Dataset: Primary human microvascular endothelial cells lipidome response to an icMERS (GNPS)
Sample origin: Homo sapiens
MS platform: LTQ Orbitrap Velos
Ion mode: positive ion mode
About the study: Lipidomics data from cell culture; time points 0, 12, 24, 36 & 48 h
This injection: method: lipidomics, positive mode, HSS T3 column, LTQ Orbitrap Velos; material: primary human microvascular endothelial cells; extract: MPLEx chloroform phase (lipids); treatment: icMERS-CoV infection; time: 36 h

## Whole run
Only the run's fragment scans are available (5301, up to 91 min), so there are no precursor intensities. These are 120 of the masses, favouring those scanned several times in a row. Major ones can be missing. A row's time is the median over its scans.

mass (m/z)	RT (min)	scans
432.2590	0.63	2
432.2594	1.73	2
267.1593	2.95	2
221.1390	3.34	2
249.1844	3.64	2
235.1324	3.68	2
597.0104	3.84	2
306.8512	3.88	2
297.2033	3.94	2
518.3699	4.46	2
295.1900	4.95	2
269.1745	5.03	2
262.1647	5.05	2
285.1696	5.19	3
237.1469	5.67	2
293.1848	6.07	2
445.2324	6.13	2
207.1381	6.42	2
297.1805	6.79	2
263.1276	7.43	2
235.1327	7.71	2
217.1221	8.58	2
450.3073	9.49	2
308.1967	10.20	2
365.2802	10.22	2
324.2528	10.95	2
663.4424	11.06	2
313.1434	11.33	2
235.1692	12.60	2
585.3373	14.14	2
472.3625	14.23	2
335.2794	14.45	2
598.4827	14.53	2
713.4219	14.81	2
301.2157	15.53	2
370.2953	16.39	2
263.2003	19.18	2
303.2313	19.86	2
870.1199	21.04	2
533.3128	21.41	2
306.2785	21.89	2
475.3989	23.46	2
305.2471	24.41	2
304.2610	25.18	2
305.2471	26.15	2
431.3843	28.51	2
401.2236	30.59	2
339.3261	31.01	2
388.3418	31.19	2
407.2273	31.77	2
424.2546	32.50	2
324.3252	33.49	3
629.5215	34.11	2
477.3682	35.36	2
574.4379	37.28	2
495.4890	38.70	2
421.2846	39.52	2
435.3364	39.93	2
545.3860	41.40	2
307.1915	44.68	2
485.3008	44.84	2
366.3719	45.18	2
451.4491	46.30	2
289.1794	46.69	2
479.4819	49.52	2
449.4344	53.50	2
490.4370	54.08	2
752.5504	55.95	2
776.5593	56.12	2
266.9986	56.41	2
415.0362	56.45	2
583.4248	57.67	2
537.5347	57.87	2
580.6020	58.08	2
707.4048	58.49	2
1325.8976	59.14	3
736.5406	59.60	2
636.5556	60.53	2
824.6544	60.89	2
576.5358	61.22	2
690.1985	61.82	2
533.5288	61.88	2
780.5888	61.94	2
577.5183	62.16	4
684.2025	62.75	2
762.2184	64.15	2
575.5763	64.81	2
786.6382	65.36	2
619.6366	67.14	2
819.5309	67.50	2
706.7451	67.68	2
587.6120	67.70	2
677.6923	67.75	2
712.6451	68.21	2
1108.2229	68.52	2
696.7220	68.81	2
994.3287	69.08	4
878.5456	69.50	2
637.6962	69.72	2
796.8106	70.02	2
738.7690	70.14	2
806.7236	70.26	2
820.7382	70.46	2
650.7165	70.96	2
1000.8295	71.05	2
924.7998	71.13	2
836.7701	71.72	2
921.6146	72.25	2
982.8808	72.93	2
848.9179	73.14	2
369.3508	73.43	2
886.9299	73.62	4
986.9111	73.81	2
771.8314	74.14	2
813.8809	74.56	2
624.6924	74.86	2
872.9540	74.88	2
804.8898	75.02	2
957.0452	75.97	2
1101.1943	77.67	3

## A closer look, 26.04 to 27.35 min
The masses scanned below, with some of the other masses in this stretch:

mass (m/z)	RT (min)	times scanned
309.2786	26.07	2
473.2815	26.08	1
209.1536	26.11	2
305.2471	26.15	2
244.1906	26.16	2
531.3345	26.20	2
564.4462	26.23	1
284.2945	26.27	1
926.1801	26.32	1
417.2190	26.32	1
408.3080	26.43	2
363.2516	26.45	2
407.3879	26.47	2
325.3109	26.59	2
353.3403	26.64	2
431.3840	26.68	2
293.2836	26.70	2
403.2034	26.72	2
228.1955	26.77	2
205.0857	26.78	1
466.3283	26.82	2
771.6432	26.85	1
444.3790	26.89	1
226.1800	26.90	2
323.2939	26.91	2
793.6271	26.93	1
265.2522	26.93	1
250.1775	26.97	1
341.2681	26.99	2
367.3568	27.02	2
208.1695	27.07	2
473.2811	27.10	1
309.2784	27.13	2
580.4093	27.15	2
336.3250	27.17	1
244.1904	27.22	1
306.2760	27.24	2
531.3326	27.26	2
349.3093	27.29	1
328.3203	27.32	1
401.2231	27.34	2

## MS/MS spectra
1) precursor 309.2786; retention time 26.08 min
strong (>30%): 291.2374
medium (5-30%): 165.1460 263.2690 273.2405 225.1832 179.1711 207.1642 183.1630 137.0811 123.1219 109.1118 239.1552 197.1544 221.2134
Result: Tentative composition C20H37O2+. Much of the strong signal is not assigned to this ion.

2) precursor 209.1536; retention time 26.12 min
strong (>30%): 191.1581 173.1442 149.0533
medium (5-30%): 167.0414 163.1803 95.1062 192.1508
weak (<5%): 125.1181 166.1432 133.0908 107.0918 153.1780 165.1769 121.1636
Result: Composition C13H21O2+; not identified further. A better scan would help confirm this. Much of the strong signal is not assigned to this ion.

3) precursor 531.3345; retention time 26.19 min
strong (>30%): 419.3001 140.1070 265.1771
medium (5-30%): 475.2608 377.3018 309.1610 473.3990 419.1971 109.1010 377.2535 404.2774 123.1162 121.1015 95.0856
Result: Fragments with one fitting formula: 140.1070 C8H14NO+, 123.1162 C9H15+, 121.1015 C9H13+, 109.1010 C8H13+, 95.0856 C7H11+. No formula scored well. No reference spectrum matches.

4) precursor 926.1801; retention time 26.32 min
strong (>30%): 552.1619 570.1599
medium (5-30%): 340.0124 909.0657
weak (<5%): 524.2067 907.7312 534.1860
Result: Tentative composition C28H47N7O20P3S+. Confidence 0.63.
Ranked candidates for C28H46N7O20P3S [M+H]+:
  19% CCC(O)(CC(=O)O)CC(=O)SCCNC(=O)CCNC(=O)C(O)C(C)(C)COP(=O)(O)OP(=O)(O)OCC1OC(n2cnc3c(N)ncnc32)C(O)C1OP(=O)(O)O
  4% 3-hydroxypimeloyl-CoA, CC(C)(COP(=O)(O)OP(=O)(O)OCC1OC(n2cnc3c(N)ncnc32)C(O)C1OP(=O)(O)O)C(O)C(=O)NCCC(=O)NCCSC(=O)CC(O)CCCC(=O)O
  77% none of these

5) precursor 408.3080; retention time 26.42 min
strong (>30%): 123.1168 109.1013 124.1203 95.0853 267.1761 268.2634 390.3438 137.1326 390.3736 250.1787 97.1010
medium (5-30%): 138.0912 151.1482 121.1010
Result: Fragments with one fitting formula: 151.1482 C11H19+, 138.0912 C8H12NO+, 137.1326 C10H17+, 123.1168 C9H15+, 121.1010 C9H13+, 109.1013 C8H13+, 97.1010 C7H13+, 95.0853 C7H11+. No formula scored well. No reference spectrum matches.

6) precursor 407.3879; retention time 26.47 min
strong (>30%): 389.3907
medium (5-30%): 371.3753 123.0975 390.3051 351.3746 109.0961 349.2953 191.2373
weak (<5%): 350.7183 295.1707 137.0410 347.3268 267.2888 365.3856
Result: Tentative composition C27H51O2+. A better scan would help confirm this. Much of the strong signal is not assigned to this ion.

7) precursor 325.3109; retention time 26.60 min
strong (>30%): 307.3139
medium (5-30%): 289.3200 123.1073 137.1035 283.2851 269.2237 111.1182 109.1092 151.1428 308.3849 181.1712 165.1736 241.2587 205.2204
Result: Composition C21H41O2+; not identified further. A better scan would help confirm this. Much of the strong signal is not assigned to this ion.

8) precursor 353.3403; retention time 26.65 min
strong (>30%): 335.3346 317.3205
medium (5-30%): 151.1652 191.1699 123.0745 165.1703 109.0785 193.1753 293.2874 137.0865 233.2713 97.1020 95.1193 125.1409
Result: Tentative composition C23H45O2+.

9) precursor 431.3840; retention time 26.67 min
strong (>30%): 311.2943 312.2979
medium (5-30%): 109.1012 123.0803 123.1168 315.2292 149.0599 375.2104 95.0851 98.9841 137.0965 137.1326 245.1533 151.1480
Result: Fragments with one fitting formula: 151.1480 C11H19+, 137.1326 C10H17+, 137.0965 C9H13O+, 123.1168 C9H15+, 123.0803 C8H11O+, 109.1012 C8H13+, 95.0851 C7H11+. No formula scored well. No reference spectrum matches.

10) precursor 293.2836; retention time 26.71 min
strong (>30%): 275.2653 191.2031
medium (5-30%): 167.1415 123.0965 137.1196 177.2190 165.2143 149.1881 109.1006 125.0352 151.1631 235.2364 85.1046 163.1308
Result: Tentative composition C20H37O+. A better scan would help confirm this. Much of the strong signal is not assigned to this ion.

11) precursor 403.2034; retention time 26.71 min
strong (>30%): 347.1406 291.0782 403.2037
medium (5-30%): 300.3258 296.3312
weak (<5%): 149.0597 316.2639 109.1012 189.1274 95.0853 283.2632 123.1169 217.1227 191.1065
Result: Tentative composition C23H32O4P+. Confidence 0.67.
Peaks:
  403.2037 = precursor
  347.1406 = C19H24O4P+ loss of C4H8
  291.0782 = C15H16O4P+ loss of C8H16
  109.1012 = C8H13+
Ranked candidates for C23H31O4P [M+H]+:
  46% Cc1cc2c(c(C(C)(C)C)c1)OP(=O)(O)Oc1c(cc(C)cc1C(C)(C)C)C2
  54% none of these

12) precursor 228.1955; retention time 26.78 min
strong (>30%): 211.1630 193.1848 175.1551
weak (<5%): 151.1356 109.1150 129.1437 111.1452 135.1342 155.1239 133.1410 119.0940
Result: Composition C13H26NO2+; not identified further. Much of the strong signal is not assigned to this ion.

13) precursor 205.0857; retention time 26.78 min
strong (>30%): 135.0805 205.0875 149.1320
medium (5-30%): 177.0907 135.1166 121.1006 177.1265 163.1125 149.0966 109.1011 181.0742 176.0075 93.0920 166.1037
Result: Tentative composition C12H13O3+. Confidence 0.71.
Peaks:
  205.0875 = precursor
  177.0907 = C11H13O2+ loss of CO
  149.0966 = C10H13O+ loss of C2O2
  135.0805 = C9H11O+ loss of C3H2O2
  121.1006 = C9H13+ loss of C3O3

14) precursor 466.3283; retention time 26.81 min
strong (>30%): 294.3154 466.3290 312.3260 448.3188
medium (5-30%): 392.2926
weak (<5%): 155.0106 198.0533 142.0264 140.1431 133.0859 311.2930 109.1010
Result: Ion C23H49NO6P+, likely [M+H]+ of C23H48NO6P; structure open. Confidence 0.98. Class: Glycerophospholipids.
Peaks:
  466.3290 = precursor
  448.3188 = C23H47NO5P+ loss of H2O
  392.2926 = C20H43NO4P+ loss of C3H6O2
  312.3260 = C20H42NO+ loss of C3H7O5P
  294.3154 = C20H40N+ loss of C3H9O6P
  155.0106 = C3H8O5P+

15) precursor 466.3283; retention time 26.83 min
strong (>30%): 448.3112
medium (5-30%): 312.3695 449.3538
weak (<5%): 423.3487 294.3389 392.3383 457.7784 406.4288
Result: Composition C23H49NO6P+; not identified further. A better scan would help confirm this.

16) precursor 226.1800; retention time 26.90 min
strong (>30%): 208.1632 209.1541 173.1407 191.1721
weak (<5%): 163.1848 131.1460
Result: Composition C13H24NO2+; not identified further. A better scan would help confirm this. Much of the strong signal is not assigned to this ion.

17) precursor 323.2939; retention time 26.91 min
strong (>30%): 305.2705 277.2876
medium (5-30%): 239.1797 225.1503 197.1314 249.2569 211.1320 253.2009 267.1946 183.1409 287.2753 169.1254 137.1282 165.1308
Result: Tentative composition C21H39O2+. Much of the strong signal is not assigned to this ion.

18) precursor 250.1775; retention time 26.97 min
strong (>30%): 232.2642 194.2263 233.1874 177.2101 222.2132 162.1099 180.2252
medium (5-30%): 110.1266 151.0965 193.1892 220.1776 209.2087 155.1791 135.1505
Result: Tentative composition C13H25NNaO2+. Another ion of the same compound would help confirm this. Much of the strong signal is not assigned to this ion.

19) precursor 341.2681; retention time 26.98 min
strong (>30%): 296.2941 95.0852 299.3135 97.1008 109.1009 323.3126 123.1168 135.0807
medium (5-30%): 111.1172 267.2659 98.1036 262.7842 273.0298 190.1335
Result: Tentative composition C20H37O4+. Another ion of the same compound would help confirm this.

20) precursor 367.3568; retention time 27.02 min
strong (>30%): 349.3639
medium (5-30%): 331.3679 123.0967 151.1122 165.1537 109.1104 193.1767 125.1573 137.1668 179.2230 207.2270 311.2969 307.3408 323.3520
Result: Tentative composition C24H47O2+. Much of the strong signal is not assigned to this ion.

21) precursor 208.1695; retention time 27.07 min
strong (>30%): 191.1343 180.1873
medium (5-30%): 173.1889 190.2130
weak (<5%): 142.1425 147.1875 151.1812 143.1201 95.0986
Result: Tentative composition C13H22NO+. Much of the strong signal is not assigned to this ion.

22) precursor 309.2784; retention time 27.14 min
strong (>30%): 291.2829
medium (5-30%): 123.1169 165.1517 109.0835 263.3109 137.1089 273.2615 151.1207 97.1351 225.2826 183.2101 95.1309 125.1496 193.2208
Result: Tentative composition C20H37O2+. Much of the strong signal is not assigned to this ion.

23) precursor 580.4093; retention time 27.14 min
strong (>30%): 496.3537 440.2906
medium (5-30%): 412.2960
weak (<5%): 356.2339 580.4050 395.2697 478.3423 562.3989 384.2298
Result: Tentative composition C35H54N3O4+. Confidence 0.64.
Peaks:
  580.4050 = precursor
  496.3537 = C30H46N3O3+ loss of C5H8O
  440.2906 = C26H38N3O3+ loss of C9H16O
  412.2960 = C25H38N3O2+ loss of C10H16O2

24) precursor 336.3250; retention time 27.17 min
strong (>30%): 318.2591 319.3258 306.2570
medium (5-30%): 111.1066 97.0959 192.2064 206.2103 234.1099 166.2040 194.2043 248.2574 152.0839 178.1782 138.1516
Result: Tentative composition C22H42NO+. A better scan would help confirm this. Much of the strong signal is not assigned to this ion.

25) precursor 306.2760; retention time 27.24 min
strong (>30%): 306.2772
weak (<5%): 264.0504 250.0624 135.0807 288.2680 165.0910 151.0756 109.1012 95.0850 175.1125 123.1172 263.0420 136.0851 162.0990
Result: Fragments with one fitting formula: 95.0850 C7H11+. No formula scored well. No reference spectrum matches.

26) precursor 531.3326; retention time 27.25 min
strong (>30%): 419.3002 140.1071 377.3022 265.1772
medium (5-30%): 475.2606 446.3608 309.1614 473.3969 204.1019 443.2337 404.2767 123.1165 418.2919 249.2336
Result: Fragments with one fitting formula: 140.1071 C8H14NO+, 123.1165 C9H15+. No formula scored well. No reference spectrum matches.

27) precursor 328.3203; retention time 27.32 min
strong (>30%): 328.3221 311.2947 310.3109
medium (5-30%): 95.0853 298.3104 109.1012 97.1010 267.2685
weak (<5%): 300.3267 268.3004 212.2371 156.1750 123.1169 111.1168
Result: [M+H]+ of C20H41NO2; a weak lead is NAE 18:0, CCCCCCCCCCCCCCCCCC(=O)NCCO or something close to it. Confidence 0.69. Class: Organonitrogen compounds.
Peaks:
  328.3221 = precursor
  311.2947 = C20H39O2+ loss of NH3
  310.3109 = C20H40NO+ loss of H2O
  300.3267 = C19H42NO+ loss of CO
  298.3104 = C19H40NO+ loss of CH2O
  268.3004 = C18H38N+ loss of C2H4O2
  267.2685 = C18H35O+ loss of C2H7NO
  212.2371 = C14H30N+ loss of C6H12O2
  156.1750 = C10H22N+ loss of C10H20O2
  123.1169 = C9H15+
  111.1168 = C8H15+
  109.1012 = C8H13+
  97.1010 = C7H13+
  95.0853 = C7H11+

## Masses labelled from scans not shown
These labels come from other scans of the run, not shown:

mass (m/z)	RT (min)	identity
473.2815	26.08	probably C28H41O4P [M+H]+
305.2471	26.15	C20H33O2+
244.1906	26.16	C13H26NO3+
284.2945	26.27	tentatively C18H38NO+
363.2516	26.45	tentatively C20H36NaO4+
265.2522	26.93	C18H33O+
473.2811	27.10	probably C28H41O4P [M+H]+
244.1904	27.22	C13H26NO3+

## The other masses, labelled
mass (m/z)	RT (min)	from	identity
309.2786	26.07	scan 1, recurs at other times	tentatively C20H37O2+ (the spectrum may be mixed) (perhaps background, or a peak's tail)
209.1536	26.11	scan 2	probably C13H21O2+ (the spectrum may be mixed)
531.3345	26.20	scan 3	unknown
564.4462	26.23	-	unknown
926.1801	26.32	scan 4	tentatively C28H47N7O20P3S+
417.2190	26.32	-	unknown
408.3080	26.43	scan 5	unknown
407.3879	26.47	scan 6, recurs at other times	tentatively C27H51O2+ (the spectrum may be mixed) (perhaps background, or a peak's tail)
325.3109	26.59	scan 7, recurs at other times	probably C21H41O2+ (the spectrum may be mixed) (perhaps background, or a peak's tail)
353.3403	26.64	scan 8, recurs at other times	tentatively C23H45O2+ (perhaps background, or a peak's tail)
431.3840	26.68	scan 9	unknown
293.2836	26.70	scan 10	tentatively C20H37O+ (the spectrum may be mixed)
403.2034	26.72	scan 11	tentatively C23H32O4P+
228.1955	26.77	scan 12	probably C13H26NO2+ (the spectrum may be mixed)
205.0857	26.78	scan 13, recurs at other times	tentatively C12H13O3+ (perhaps background, or a peak's tail)
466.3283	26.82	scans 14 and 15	probably C23H48NO6P [M+H]+
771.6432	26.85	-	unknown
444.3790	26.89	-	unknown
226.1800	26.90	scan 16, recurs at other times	probably C13H24NO2+ (the spectrum may be mixed) (perhaps background, or a peak's tail)
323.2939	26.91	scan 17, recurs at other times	tentatively C21H39O2+ (the spectrum may be mixed) (perhaps background, or a peak's tail)
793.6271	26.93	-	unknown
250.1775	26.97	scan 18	tentatively C13H25NNaO2+ (the spectrum may be mixed)
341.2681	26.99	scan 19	tentatively C20H37O4+
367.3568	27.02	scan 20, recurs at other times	tentatively C24H47O2+ (the spectrum may be mixed) (perhaps background, or a peak's tail)
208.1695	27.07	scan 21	tentatively C13H22NO+ (the spectrum may be mixed)
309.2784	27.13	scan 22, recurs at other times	tentatively C20H37O2+ (the spectrum may be mixed) (perhaps background, or a peak's tail)
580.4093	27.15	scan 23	tentatively C35H54N3O4+
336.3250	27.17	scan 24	tentatively C22H42NO+ (the spectrum may be mixed)
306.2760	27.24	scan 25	unknown
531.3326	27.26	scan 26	unknown
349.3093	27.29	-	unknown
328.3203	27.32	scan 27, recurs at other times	tentatively NAE 18:0 or an isomer, C20H41NO2 [M+H]+ (perhaps background, or a peak's tail)
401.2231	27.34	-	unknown